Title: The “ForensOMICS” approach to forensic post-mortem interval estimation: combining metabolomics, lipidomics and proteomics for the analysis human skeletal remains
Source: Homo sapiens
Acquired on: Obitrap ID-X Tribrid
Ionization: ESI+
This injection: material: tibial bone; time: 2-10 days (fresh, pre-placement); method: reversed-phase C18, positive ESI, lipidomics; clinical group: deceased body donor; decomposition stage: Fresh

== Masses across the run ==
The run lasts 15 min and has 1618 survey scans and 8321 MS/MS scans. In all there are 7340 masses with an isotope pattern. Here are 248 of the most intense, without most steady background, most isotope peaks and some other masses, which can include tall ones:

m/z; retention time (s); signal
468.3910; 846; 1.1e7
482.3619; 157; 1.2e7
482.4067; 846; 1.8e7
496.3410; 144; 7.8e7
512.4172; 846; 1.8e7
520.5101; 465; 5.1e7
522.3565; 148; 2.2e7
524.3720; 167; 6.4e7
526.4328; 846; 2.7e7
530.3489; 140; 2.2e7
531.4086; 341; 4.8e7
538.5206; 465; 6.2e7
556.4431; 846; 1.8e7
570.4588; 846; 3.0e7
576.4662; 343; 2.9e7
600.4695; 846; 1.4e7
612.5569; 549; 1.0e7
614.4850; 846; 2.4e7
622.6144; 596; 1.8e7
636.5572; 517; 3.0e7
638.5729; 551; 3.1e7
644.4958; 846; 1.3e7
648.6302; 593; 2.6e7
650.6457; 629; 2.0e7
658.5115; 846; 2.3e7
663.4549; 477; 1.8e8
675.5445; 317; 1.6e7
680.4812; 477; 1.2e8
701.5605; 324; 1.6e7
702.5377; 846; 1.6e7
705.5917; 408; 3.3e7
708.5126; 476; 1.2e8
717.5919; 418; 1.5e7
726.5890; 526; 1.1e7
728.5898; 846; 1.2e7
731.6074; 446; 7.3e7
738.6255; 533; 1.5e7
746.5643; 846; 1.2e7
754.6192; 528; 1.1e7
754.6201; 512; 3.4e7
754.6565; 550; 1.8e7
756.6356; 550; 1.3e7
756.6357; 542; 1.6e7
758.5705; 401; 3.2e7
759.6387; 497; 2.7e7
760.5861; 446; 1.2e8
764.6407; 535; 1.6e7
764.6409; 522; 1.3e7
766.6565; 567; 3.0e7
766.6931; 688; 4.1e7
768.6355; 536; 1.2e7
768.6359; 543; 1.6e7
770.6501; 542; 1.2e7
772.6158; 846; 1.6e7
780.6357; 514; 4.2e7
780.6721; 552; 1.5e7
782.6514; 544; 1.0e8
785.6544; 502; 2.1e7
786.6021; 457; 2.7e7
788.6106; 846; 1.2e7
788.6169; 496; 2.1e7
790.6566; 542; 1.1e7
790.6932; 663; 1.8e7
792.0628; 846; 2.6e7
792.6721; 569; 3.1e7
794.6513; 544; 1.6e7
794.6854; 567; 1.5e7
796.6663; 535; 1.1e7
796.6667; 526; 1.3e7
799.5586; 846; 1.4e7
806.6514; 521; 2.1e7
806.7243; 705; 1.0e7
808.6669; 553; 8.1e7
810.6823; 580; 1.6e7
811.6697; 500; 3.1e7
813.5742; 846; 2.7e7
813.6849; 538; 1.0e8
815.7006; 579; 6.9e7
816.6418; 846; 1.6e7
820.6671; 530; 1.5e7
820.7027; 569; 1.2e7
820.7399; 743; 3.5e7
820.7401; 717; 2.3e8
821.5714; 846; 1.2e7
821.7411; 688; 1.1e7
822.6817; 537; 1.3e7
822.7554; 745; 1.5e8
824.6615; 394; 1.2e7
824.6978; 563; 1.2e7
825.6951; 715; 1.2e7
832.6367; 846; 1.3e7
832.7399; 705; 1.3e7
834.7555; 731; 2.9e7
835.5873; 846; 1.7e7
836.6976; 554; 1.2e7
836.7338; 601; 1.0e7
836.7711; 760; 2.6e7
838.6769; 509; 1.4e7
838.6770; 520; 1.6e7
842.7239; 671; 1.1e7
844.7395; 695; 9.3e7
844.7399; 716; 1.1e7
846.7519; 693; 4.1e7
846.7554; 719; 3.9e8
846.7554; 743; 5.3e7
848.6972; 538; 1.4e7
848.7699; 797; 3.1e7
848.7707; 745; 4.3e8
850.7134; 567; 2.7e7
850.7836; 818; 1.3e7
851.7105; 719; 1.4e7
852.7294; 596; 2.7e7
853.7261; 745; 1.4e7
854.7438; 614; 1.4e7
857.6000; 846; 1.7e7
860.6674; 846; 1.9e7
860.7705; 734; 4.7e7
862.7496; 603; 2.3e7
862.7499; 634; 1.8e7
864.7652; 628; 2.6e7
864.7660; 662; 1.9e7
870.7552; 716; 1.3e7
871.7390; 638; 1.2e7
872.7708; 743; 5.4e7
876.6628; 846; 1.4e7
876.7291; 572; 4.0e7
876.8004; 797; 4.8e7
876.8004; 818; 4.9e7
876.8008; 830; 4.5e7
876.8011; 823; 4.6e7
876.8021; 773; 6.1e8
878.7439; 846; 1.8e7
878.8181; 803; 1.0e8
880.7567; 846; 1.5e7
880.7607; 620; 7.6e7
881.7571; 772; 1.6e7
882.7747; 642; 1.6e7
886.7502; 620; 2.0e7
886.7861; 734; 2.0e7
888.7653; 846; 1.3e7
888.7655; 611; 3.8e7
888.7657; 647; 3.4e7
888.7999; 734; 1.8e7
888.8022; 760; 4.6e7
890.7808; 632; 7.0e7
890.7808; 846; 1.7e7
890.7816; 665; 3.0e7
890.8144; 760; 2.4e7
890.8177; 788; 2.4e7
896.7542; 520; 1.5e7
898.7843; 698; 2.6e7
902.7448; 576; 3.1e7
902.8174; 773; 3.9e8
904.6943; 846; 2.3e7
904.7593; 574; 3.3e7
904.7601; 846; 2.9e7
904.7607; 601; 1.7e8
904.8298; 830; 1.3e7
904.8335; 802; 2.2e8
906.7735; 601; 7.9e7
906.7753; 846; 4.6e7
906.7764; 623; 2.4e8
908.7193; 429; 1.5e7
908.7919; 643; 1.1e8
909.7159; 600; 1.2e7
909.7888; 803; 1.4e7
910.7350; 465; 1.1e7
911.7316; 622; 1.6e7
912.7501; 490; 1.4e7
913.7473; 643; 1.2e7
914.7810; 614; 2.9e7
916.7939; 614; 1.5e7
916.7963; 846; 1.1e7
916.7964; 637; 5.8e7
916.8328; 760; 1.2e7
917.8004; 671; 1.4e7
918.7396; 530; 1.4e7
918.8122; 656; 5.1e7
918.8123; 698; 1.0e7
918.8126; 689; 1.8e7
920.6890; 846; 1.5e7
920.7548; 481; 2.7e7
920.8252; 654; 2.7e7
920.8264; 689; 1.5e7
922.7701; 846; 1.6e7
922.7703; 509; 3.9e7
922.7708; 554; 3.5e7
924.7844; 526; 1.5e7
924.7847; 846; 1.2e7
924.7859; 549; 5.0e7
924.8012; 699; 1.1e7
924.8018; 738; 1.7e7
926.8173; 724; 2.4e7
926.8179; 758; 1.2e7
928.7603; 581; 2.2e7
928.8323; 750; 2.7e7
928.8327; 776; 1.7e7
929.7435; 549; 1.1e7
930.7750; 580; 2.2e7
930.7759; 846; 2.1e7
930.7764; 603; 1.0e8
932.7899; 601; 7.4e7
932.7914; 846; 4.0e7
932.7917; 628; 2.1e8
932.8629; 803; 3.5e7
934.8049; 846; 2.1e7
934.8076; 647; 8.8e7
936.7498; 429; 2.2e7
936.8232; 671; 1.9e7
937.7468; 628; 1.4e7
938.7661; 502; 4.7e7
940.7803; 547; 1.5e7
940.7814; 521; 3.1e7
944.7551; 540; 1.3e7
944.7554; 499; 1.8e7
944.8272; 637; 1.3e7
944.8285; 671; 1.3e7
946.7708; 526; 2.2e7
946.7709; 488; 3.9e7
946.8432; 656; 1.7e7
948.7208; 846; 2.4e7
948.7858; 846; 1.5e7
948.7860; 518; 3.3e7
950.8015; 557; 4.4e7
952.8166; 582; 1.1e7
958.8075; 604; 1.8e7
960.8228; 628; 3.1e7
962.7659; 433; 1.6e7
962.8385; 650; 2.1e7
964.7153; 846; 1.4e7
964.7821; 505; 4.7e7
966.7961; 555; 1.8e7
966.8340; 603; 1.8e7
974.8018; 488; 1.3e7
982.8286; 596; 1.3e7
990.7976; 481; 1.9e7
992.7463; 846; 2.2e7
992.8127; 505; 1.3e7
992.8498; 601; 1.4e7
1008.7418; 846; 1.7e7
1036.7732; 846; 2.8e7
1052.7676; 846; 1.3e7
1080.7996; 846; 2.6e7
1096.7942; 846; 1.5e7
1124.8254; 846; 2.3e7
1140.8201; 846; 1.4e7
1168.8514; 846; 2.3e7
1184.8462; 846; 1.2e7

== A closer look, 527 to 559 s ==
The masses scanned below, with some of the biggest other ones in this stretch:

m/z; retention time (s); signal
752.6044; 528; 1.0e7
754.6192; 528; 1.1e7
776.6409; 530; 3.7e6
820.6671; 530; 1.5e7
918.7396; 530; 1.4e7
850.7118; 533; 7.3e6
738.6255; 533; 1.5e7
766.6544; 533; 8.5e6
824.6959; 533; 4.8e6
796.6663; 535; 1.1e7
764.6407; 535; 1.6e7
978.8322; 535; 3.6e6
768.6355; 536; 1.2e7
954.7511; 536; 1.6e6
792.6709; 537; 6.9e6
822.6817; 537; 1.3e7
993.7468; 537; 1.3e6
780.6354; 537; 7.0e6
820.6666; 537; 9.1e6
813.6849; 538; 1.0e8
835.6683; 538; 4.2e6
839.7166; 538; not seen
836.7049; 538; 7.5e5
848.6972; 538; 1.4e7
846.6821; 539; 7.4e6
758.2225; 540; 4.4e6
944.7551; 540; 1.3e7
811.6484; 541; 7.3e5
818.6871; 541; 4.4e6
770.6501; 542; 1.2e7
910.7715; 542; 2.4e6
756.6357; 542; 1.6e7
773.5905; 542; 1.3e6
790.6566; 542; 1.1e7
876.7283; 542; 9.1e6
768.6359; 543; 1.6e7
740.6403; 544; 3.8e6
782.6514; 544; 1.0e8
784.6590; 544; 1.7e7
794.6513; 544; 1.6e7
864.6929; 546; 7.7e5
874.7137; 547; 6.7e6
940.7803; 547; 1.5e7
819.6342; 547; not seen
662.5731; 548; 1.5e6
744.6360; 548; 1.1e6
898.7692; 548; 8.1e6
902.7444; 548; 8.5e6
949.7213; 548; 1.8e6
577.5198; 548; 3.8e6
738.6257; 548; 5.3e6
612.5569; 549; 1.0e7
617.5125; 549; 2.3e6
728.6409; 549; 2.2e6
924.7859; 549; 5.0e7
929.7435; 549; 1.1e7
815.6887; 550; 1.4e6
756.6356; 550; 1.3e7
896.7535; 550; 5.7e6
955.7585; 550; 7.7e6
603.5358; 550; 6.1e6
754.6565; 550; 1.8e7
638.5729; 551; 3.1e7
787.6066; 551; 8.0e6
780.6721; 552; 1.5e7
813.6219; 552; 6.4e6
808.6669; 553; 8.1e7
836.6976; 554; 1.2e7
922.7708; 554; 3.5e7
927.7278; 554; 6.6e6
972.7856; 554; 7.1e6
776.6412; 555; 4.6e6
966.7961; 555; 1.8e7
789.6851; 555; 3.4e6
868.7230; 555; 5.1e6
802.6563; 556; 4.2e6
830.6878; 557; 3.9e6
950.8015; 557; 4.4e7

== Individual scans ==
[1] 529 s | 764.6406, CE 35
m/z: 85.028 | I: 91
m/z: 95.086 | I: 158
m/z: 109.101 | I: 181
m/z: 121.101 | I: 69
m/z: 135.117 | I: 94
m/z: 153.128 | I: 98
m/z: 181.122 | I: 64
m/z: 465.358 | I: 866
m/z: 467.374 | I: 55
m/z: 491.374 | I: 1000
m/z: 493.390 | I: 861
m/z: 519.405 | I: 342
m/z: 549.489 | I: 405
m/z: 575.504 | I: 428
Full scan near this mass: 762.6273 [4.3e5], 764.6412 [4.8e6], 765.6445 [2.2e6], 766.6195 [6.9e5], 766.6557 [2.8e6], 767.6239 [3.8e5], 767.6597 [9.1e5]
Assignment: Tentative composition C46H86NO7+. (p = 0.72).
Annotated peaks: 575.504: C37H67O4+ | 549.489: C35H65O4+ | 519.405: C32H55O5+ | 493.390: C30H53O5+ | 491.374: C30H51O5+ | 467.374: C28H51O5+ | 465.358: C28H49O5+ | 181.122: C11H17O2+ | 153.128: C10H17O+ | 109.101: C8H13+ | 95.086: C7H11+ | 85.028: C4H5O2+

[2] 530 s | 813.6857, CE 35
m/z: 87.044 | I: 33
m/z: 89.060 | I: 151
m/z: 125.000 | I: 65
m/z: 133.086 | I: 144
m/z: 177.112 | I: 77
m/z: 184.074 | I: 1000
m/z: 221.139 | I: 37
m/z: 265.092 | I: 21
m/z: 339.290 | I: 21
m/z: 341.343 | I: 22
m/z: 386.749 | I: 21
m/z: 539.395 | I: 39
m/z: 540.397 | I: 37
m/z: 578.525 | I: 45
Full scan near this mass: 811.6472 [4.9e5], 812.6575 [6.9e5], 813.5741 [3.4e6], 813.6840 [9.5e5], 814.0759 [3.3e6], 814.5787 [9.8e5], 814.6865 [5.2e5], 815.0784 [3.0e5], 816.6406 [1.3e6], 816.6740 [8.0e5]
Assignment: [M+H]+ of SM 42:2;O2, C47H93N2O6P. (p = 0.95).
Annotated peaks: 578.525: C33H73NO4P+ | 184.074: C5H15NO4P+ | 125.000: C2H6O4P+

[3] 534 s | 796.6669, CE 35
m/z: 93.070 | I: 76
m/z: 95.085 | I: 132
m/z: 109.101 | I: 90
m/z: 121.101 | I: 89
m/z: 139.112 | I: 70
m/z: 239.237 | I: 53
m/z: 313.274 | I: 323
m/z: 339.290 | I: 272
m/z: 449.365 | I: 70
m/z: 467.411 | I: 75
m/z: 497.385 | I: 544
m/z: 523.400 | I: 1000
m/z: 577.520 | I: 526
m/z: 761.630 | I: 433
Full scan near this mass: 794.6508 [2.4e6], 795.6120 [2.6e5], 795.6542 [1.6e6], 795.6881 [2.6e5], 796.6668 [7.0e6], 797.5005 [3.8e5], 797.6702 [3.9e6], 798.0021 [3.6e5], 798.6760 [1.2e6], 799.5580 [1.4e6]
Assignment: Tentative composition C47H90NO8+.
Annotated peaks: 761.630: C47H85O7+ (H2O + NH3 lost) | 577.520: C37H69O4+ | 523.400: C31H55O6+ | 497.385: C29H53O6+ | 467.411: C29H55O4+ | 339.290: C21H39O3+ | 313.274: C19H37O3+ | 239.237: C16H31O+ | 139.112: C9H15O+ | 109.101: C8H13+ | 95.085: C7H11+ | 93.070: C7H9+

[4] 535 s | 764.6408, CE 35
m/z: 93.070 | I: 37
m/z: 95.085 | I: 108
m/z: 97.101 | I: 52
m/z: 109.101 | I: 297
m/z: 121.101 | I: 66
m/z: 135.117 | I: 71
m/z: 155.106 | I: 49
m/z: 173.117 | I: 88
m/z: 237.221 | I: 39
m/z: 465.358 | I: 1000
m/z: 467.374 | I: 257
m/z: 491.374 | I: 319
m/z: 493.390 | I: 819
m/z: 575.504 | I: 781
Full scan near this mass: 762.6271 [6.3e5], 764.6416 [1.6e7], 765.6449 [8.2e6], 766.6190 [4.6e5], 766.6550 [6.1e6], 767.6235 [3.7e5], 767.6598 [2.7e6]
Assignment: Ion C46H86NO7+, likely [M+NH4]+ of C46H82O7; structure open. (p = 0.96).
Annotated peaks: 575.504: C37H67O4+ | 493.390: C30H53O5+ | 491.374: C30H51O5+ | 467.374: C28H51O5+ | 465.358: C28H49O5+ | 173.117: C9H17O3+ | 155.106: C9H15O2+ | 109.101: C8H13+ | 97.101: C7H13+ | 95.085: C7H11+

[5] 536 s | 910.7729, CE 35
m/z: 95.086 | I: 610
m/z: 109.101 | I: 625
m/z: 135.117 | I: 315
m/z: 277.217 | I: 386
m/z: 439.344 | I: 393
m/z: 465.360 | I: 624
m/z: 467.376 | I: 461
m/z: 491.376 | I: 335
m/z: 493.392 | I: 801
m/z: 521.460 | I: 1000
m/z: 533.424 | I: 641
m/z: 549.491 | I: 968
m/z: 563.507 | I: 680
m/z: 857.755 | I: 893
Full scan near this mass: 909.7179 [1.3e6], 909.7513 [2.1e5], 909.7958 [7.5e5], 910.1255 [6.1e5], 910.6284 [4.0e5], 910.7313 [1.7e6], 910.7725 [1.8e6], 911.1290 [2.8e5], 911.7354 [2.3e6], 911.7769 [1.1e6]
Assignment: Small ions: 109.101 C8H13+, 95.086 C7H11+. No confident formula. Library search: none. The spectrum may be mixed.

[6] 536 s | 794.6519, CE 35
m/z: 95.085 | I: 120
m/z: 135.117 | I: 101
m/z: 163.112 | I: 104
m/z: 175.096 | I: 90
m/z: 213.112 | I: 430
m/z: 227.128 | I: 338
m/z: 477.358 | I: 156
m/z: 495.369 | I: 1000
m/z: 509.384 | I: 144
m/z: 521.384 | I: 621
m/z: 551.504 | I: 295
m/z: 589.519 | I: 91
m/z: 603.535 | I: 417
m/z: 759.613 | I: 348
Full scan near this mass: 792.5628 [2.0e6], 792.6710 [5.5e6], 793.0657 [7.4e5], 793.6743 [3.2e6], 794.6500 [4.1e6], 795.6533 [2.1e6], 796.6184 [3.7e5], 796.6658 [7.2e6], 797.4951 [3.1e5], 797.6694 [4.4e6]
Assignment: Ion C47H88NO8+, likely [M+NH4]+ of C47H84O8; structure open. (p = 0.95). Likely class: Glycerolipids.
Annotated peaks: 759.613: C47H83O7+ (H2O + NH3 lost) | 603.535: C39H71O4+ | 589.519: C38H69O4+ | 551.504: C35H67O4+ | 521.384: C31H53O6+ | 509.384: C30H53O6+ | 495.369: C29H51O6+ | 477.358: C29H49O5+ | 227.128: C12H19O4+ | 213.112: C11H17O4+ | 175.096: C8H15O4+ | 163.112: C11H15O+ | 95.085: C7H11+

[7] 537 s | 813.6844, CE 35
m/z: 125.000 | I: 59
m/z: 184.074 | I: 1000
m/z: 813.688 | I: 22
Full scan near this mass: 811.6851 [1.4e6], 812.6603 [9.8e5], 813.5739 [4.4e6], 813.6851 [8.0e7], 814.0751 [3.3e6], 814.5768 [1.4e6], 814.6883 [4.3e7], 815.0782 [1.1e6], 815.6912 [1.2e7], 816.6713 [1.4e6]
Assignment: [M+H]+ of SM 42:2;O2, C47H93N2O6P. (p = 0.94).
Annotated peaks: 813.688: C47H94N2O6P+ precursor | 184.074: C5H15NO4P+ | 125.000: C2H6O4P+

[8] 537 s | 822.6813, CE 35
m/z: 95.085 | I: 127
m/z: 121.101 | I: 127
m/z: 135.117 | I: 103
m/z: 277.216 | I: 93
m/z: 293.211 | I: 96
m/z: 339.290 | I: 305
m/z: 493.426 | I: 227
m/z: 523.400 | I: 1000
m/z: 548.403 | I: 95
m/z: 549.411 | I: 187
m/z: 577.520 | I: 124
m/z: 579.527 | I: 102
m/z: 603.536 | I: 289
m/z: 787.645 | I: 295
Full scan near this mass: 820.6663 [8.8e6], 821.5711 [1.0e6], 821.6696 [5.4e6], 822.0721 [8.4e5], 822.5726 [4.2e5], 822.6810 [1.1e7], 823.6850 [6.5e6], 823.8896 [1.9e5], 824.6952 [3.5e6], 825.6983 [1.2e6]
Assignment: Tentative composition C49H92NO8+.
Annotated peaks: 787.645: C49H87O7+ (H2O + NH3 lost) | 603.536: C39H71O4+ | 577.520: C37H69O4+ | 523.400: C31H55O6+ | 493.426: C31H57O4+ | 339.290: C21H39O3+ | 293.211: C18H29O3+ | 277.216: C18H29O2+ | 95.085: C7H11+

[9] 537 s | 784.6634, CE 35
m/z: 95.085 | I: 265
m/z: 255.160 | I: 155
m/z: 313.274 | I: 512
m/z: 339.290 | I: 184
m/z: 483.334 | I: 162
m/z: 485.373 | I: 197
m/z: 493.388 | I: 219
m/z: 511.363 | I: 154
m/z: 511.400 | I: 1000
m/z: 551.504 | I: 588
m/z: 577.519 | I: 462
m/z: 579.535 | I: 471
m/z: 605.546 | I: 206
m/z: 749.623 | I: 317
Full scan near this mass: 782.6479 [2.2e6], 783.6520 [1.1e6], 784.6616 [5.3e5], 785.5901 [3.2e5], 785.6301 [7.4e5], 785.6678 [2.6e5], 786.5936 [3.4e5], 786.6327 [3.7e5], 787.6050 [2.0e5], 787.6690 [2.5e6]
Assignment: Mass differences fit H2O + NH3 to 749.623. Small ions: 95.085 C7H11+. No confident formula. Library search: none.

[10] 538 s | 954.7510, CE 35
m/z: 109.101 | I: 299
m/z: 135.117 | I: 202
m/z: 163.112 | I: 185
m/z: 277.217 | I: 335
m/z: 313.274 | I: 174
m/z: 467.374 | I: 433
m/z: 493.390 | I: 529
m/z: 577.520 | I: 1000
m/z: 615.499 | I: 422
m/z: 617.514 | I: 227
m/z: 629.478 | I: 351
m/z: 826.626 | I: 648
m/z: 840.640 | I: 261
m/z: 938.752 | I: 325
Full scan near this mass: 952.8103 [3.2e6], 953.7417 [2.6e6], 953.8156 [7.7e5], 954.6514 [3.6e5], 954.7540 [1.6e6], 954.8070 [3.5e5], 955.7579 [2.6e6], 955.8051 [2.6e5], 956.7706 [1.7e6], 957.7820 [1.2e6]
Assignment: Small ions: 163.112 C11H15O+, 109.101 C8H13+. No confident formula. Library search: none.

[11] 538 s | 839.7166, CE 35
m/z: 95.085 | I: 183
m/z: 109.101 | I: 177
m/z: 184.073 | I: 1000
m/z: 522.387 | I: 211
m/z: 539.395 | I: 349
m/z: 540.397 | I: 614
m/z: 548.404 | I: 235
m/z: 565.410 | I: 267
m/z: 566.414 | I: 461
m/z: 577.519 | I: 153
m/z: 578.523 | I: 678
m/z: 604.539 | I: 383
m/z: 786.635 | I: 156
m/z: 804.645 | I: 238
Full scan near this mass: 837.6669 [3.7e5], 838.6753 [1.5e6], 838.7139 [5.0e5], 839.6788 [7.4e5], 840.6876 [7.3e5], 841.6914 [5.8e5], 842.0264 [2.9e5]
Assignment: Small ions: 109.101 C8H13+, 95.085 C7H11+. No confident formula. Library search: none.

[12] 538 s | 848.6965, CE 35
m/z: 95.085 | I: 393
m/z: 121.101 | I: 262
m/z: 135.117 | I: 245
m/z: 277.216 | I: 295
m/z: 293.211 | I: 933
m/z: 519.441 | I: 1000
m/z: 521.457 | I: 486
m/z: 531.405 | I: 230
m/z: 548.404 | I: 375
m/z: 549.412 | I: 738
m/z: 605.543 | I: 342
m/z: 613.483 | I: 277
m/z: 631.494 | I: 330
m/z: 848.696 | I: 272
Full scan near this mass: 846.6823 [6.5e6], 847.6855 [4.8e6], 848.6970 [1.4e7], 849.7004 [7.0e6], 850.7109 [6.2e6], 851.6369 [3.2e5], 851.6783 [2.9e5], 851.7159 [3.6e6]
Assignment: Small ions: 95.085 C7H11+. No confident formula. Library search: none.

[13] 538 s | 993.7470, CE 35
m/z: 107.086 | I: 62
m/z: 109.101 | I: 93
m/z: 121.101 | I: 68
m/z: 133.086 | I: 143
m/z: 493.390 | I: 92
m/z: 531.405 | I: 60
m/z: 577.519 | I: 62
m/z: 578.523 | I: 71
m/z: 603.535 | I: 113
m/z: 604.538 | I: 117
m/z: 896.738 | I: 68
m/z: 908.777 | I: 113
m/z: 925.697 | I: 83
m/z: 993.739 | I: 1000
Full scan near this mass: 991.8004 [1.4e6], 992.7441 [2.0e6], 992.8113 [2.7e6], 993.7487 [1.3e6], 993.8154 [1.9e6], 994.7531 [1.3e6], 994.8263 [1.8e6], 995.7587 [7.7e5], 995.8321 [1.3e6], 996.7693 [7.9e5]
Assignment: Small ions: 109.101 C8H13+, 107.086 C8H11+. No confident formula. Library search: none. The spectrum may be mixed.

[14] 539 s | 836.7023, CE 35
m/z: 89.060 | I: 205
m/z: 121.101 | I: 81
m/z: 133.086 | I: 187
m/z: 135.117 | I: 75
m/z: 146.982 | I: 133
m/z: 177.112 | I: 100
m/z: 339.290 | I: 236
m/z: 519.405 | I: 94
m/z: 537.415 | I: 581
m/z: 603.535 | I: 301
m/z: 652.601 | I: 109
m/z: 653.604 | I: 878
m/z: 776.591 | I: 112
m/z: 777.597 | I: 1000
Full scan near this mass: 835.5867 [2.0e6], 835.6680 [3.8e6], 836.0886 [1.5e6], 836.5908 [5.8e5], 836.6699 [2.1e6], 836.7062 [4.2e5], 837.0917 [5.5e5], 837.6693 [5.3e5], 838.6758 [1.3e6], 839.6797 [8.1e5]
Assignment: Tentative composition C50H94NO8+. This scan alone may not settle the call. The spectrum may be mixed.

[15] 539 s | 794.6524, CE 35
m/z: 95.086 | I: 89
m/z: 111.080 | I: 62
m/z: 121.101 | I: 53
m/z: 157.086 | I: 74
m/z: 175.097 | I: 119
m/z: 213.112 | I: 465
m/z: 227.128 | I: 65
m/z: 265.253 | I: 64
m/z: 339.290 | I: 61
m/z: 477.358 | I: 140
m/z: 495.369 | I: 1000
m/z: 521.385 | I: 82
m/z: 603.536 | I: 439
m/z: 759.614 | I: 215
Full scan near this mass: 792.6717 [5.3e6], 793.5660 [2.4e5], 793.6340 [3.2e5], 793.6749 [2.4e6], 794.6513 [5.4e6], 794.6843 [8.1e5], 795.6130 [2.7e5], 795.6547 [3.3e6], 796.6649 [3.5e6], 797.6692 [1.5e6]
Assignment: Ion C47H88NO8+, likely [M+NH4]+ of C47H84O8; structure open. (p = 0.99). Likely class: Glycerolipids.
Annotated peaks: 759.614: C47H83O7+ (H2O + NH3 lost) | 603.536: C39H71O4+ | 521.385: C31H53O6+ | 495.369: C29H51O6+ | 477.358: C29H49O5+ | 339.290: C21H39O3+ | 265.253: C18H33O+ | 227.128: C12H19O4+ | 213.112: C11H17O4+ | 175.097: C8H15O4+ | 157.086: C8H13O3+ | 111.080: C7H11O+ | 95.086: C7H11+

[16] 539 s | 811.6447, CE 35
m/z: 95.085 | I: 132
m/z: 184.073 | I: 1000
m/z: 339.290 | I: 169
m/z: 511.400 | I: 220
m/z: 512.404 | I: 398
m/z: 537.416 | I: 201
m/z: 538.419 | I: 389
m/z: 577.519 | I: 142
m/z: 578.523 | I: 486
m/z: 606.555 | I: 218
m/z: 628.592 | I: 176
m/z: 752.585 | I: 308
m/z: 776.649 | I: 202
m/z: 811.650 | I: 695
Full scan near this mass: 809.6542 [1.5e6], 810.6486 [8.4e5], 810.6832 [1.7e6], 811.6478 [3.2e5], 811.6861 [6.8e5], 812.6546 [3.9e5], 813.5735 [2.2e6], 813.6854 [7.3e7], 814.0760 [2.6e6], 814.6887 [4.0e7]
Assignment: Small ions: 95.085 C7H11+. No confident formula. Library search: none. The spectrum may be mixed.

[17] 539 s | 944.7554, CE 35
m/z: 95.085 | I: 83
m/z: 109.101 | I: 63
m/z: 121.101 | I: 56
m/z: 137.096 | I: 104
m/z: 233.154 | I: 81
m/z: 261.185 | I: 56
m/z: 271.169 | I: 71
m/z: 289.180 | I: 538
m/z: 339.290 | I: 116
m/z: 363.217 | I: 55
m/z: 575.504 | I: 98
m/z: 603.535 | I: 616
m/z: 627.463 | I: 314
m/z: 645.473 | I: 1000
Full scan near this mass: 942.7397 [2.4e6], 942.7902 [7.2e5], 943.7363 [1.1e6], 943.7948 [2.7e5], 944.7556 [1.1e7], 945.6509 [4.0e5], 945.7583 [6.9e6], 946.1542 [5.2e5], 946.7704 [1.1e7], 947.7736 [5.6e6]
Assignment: Tentative composition C55H103NNaO9+. Another ion of the same compound would help confirm this. (p = 0.72).
Annotated peaks: 603.535: C39H71O4+ | 575.504: C37H67O4+ | 363.217: C21H31O5+ | 339.290: C21H39O3+ | 289.180: C18H25O3+ | 271.169: C18H23O2+ | 261.185: C17H25O2+ | 233.154: C15H21O2+ | 137.096: C9H13O+ | 109.101: C8H13+ | 95.085: C7H11+

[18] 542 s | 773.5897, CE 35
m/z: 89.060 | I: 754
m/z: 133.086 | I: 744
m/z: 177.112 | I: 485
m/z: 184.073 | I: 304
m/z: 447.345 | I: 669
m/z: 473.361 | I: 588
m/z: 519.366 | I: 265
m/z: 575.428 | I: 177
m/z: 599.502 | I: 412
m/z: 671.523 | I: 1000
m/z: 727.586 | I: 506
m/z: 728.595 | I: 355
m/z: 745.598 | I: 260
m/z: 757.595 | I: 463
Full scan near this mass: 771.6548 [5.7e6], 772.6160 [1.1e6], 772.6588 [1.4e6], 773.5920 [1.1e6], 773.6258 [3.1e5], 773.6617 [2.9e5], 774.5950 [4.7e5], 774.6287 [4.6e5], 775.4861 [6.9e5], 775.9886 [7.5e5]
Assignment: Small ions: 89.060 C4H9O2+. Often a marker: 89.060 (polyethylene glycol unit); isomers are possible. No confident formula. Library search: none.

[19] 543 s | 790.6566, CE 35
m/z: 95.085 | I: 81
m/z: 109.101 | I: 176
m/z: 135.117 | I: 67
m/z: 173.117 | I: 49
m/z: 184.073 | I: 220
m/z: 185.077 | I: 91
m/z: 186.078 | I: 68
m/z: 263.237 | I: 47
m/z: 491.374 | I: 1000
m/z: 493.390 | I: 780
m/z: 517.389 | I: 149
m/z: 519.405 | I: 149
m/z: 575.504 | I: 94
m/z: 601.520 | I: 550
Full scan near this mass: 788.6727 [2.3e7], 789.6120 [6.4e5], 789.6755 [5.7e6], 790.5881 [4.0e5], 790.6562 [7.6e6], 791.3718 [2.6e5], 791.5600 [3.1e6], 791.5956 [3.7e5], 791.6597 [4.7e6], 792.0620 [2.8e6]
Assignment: Tentative composition C48H88NO7+.
Annotated peaks: 601.520: C39H69O4+ | 575.504: C37H67O4+ | 519.405: C32H55O5+ | 517.389: C32H53O5+ | 493.390: C30H53O5+ | 491.374: C30H51O5+ | 263.237: C18H31O+ | 173.117: C9H17O3+ | 109.101: C8H13+ | 95.085: C7H11+

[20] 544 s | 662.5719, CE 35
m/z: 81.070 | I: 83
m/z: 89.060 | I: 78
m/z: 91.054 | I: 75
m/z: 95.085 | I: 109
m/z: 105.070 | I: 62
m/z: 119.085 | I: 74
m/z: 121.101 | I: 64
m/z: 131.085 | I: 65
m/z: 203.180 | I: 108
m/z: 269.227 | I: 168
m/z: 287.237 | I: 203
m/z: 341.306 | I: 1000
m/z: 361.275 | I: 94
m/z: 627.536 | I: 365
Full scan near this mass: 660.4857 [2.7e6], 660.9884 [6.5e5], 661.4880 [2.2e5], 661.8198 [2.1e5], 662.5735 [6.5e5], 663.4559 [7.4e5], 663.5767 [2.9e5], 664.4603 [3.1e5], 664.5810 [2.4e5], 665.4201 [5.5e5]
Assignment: The fragments point to diacylglycerol: DG 18:0_20:4, C41H72O5, [M+NH4]+.
Annotated peaks: 627.536: C41H71O4+ (H2O + NH3 lost) | 361.275: C23H37O3+ | 341.306: C21H41O3+ | 287.237: C20H31O+ | 269.227: C20H29+ | 203.180: C15H23+ | 131.085: C10H11+ | 119.085: C9H11+ | 105.070: C8H9+ | 95.085: C7H11+ | 91.054: C7H7+ | 81.070: C6H9+

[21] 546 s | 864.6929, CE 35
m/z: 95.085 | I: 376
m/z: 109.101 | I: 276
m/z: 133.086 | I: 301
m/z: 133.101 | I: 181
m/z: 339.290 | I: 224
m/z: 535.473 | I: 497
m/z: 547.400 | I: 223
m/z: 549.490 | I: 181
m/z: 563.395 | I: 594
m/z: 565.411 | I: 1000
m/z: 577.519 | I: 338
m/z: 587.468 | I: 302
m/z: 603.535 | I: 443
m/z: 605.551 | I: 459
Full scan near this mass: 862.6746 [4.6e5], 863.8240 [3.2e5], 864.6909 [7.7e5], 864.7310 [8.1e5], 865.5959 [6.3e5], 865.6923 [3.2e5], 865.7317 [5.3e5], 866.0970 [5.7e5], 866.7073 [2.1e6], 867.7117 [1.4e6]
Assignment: Small ions: 109.101 C8H13+, 95.085 C7H11+. No confident formula. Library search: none. The spectrum may be mixed.

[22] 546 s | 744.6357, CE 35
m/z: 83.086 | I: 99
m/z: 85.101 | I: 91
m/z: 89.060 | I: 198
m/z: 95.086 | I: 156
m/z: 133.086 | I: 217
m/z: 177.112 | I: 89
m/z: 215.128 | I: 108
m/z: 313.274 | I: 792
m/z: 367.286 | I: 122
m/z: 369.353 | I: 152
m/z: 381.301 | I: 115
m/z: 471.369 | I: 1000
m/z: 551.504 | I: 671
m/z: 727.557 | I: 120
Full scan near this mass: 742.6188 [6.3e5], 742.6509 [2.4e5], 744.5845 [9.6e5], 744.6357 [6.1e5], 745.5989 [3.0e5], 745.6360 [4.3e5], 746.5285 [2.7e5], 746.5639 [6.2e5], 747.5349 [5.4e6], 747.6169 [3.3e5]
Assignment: [M+NH4]+ of C43H82O8; a weak lead is CCCCCCCCCCCCCCCC(=O)OC(CO)COCC(COC(=O)CCCC)OC(=O)CCCCCCCCCCCCCCC or something close to it. (p = 0.52) The spectrum may be mixed.
Annotated peaks: 551.504: C35H67O4+ | 471.369: C27H51O6+ | 381.301: C26H39NO+• | 369.353: C27H45+ | 367.286: C25H37NO+• | 313.274: C19H37O3+ | 215.128: C11H19O4+ | 95.086: C7H11+ | 85.101: C6H13+ | 83.086: C6H11+

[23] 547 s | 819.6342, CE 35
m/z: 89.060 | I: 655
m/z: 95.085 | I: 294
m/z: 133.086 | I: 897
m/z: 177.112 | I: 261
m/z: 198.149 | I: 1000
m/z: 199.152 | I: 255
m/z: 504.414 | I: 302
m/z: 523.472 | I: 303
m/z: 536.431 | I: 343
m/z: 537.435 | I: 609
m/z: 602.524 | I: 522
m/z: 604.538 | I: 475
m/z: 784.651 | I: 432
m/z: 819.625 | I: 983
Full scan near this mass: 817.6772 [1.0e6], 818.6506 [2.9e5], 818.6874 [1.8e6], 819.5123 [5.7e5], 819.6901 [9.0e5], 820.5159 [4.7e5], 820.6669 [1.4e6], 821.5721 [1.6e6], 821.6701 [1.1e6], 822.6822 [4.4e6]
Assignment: Small ions: 95.085 C7H11+, 89.060 C4H9O2+. Often a marker: 89.060 (polyethylene glycol unit); isomers are possible. No confident formula. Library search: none.

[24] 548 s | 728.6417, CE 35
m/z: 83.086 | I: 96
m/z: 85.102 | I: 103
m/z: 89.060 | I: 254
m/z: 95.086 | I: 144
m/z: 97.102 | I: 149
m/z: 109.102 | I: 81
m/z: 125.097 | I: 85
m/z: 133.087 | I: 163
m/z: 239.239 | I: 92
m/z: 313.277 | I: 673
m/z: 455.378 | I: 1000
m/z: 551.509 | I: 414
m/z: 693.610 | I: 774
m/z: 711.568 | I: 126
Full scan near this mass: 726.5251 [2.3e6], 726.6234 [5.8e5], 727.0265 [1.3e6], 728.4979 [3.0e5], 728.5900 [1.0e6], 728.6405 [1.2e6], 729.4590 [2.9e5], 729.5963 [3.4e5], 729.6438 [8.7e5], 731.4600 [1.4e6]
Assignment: The ion is C43H86NO7+. The spectrum may be mixed.

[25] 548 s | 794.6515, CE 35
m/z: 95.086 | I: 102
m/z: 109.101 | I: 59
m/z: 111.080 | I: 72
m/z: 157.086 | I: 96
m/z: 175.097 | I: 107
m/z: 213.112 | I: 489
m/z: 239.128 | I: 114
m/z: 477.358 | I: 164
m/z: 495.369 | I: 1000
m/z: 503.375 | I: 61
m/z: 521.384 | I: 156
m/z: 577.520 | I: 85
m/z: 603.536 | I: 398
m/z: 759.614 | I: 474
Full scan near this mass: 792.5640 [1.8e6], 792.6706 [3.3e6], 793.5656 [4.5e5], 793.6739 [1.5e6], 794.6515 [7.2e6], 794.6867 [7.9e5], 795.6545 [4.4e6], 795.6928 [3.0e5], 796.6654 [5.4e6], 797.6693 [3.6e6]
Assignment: Ion C47H88NO8+, likely [M+NH4]+ of C47H84O8; structure open. (p = 0.99).
Annotated peaks: 759.614: C47H83O7+ (H2O + NH3 lost) | 603.536: C39H71O4+ | 577.520: C37H69O4+ | 521.384: C31H53O6+ | 495.369: C29H51O6+ | 477.358: C29H49O5+ | 239.128: C13H19O4+ | 213.112: C11H17O4+ | 175.097: C8H15O4+ | 157.086: C8H13O3+ | 111.080: C7H11O+ | 109.101: C8H13+ | 95.086: C7H11+

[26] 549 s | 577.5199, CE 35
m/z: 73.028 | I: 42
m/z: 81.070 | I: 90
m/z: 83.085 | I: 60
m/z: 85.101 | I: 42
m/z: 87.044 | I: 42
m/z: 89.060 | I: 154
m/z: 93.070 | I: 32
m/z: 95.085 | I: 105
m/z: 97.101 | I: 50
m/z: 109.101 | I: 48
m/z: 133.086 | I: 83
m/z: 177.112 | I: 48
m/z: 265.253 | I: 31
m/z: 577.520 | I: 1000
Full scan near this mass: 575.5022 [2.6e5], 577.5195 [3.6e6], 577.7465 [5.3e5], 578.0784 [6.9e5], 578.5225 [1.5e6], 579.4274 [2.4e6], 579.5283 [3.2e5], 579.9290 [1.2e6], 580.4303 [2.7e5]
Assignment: The ion is C37H69O4+. (p = 0.99).
Annotated peaks: 577.520: C37H69O4+ precursor | 265.253: C18H33O+ | 109.101: C8H13+ | 97.101: C7H13+ | 95.085: C7H11+ | 93.070: C7H9+ | 87.044: C4H7O2+ | 85.101: C6H13+ | 83.085: C6H11+ | 81.070: C6H9+ | 73.028: C3H5O2+

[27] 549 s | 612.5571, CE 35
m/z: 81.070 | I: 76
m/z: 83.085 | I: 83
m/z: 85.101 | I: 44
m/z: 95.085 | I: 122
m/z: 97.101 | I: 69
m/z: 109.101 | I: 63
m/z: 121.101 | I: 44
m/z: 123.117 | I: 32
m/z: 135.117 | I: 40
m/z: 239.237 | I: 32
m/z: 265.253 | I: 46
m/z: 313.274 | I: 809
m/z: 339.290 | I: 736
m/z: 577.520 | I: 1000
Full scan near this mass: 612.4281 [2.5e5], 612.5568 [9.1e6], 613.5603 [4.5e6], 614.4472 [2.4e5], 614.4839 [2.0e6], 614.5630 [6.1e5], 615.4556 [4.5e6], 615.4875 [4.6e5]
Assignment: Level 3: DG 16:0_18:1 | C37H70O5 | [M+NH4]+.
Annotated peaks: 577.520: C37H69O4+ (H2O + NH3 lost) | 339.290: C21H39O3+ | 313.274: C19H37O3+ | 265.253: C18H33O+ | 109.101: C8H13+ | 97.101: C7H13+ | 95.085: C7H11+ | 85.101: C6H13+ | 83.085: C6H11+ | 81.070: C6H9+

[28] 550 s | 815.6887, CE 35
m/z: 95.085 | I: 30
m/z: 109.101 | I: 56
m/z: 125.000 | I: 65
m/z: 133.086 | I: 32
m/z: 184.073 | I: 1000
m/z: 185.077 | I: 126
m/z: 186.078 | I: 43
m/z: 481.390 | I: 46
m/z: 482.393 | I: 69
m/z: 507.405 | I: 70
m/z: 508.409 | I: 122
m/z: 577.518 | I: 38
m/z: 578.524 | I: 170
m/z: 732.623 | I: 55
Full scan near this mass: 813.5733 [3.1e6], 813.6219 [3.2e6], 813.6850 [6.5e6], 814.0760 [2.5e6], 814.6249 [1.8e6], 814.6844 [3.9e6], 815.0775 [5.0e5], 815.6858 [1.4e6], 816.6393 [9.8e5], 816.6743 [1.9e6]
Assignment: Probably SM 42:2;O2, C47H93N2O6P, as [M+H]+. What was isolated is the M+2 isotope of that ion. (p = 0.71)

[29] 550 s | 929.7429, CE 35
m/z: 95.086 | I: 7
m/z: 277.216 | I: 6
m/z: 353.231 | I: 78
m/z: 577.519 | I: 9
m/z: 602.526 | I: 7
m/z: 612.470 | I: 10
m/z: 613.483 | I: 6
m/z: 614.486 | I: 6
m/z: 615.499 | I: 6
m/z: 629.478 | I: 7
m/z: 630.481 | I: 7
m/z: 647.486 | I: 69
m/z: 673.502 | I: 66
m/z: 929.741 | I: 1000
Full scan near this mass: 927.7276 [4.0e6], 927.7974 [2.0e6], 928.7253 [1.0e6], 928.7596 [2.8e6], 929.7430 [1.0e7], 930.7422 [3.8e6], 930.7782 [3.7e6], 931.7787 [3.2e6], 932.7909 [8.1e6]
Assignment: Tentative composition C55H102NaO9+.
Annotated peaks: 929.741: C55H102NaO9+ precursor | 673.502: C39H70NaO7+ | 615.499: C39H67O5+ | 612.470: C37H65NaO5+• | 577.519: C37H69O4+ | 277.216: C18H29O2+ | 95.086: C7H11+

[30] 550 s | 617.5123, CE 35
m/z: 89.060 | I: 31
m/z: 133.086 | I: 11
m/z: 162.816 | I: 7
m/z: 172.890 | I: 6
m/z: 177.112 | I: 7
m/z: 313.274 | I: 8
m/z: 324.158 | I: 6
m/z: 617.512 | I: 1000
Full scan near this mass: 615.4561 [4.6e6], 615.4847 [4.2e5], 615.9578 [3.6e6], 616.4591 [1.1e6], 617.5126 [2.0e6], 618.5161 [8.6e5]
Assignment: Comes out with scan 27, and the two masses fit one molecule, C37H70O5, as [M+NH4]+ there and [M+Na]+ here. That would make the ion C37H70NaO5+.
Annotated peaks: 617.512: C37H70NaO5+ precursor | 313.274: C19H37O3+

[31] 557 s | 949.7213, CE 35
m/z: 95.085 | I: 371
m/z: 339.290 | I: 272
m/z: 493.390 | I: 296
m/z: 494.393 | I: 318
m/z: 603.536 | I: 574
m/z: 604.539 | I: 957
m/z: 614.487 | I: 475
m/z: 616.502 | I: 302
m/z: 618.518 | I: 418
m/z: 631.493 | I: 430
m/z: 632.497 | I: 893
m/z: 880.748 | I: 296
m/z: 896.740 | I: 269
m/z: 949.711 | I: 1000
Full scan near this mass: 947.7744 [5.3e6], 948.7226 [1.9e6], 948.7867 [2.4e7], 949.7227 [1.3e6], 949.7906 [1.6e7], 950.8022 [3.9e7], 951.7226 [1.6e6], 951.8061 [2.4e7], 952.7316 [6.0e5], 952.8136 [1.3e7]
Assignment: Small ions: 95.085 C7H11+. No confident formula. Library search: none. The spectrum may be mixed.

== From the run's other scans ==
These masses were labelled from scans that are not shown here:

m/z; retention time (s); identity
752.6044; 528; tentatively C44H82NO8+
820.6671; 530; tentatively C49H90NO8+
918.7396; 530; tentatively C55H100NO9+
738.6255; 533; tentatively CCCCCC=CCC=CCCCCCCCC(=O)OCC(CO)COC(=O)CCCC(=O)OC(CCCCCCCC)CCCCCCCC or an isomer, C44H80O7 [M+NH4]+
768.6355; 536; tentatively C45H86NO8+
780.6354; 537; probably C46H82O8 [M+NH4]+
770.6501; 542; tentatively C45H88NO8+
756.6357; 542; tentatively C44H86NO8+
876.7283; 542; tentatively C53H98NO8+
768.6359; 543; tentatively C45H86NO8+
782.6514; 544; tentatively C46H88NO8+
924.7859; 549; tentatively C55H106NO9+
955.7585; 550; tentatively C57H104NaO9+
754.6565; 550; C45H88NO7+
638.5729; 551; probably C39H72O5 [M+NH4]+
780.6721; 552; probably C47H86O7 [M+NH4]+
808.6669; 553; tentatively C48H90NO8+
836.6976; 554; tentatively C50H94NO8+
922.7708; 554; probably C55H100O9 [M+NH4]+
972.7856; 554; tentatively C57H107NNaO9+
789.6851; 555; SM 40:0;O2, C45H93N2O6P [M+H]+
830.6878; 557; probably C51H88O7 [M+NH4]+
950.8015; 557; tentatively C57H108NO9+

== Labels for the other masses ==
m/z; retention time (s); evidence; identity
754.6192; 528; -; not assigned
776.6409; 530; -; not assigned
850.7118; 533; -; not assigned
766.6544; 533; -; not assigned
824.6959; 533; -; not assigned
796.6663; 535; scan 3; tentatively C47H90NO8+
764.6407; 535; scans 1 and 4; probably C46H82O7 [M+NH4]+
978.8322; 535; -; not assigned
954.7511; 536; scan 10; not assigned
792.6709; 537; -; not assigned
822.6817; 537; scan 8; tentatively C49H92NO8+
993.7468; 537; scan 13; not assigned
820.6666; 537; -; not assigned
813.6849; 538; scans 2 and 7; SM 42:2;O2, C47H93N2O6P [M+H]+
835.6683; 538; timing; probably [M+Na]+ of the molecule that gives 813.6849 (SM 42:2;O2)
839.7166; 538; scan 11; not assigned
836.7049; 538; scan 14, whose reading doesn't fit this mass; not assigned
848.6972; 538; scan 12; not assigned
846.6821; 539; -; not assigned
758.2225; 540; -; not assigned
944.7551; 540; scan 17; tentatively C55H103NNaO9+
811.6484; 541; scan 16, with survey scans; probably an isotope peak of 809.6539
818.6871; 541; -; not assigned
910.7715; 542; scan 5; not assigned
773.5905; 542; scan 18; not assigned
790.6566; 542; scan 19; tentatively C48H88NO7+
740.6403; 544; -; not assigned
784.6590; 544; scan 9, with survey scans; probably an isotope peak of 782.6514
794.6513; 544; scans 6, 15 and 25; probably C47H84O8 [M+NH4]+
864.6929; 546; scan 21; not assigned
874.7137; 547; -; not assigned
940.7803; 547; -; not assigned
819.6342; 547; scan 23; not assigned
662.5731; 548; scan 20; DG 18:0_20:4, C41H72O5 [M+NH4]+
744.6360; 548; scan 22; tentatively CCCCCCCCCCCCCCCC(=O)OC(CO)COCC(COC(=O)CCCC)OC(=O)CCCCCCCCCCCCCCC or an isomer, C43H82O8 [M+NH4]+ (the spectrum may be mixed)
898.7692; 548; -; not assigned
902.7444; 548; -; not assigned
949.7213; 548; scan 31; not assigned
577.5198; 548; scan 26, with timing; probably [M+H-H2O]+ of the molecule that gives 612.5569 (DG 16:0_18:1)
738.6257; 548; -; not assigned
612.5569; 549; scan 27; DG 16:0_18:1, C37H70O5 [M+NH4]+
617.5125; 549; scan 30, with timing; probably [M+Na]+ of the molecule that gives 612.5569 (DG 16:0_18:1)
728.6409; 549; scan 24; probably C43H86NO7+ (the spectrum may be mixed)
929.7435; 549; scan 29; tentatively C55H102NaO9+
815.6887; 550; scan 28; perhaps an isotope peak of C47H94N2O6P+
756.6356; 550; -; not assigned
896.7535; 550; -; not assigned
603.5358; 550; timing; probably [M+H-H2O]+ of the molecule that gives 638.5729 (C39H72O5)
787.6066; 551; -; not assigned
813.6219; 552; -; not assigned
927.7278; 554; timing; probably [M+Na]+ of the molecule that gives 922.7708 (C55H100O9)
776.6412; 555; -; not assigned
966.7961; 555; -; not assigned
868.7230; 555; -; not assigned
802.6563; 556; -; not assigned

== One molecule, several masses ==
- At 538 s, 2 masses probably come from one molecule, SM 42:2;O2 (C47H93N2O6P): 813.6849 [M+H]+ and 835.6683 [M+Na]+.
- At 549 s, 3 masses probably come from one molecule, DG 16:0_18:1 (C37H70O5): 612.5569 [M+NH4]+, 617.5125 [M+Na]+ and 577.5198 [M+H-H2O]+.
- At 551 s, 2 masses probably come from one molecule, C39H72O5: 638.5729 [M+NH4]+ and 603.5358 [M+H-H2O]+.
- At 554 s, 2 masses probably come from one molecule, C55H100O9: 922.7708 [M+NH4]+ and 927.7278 [M+Na]+.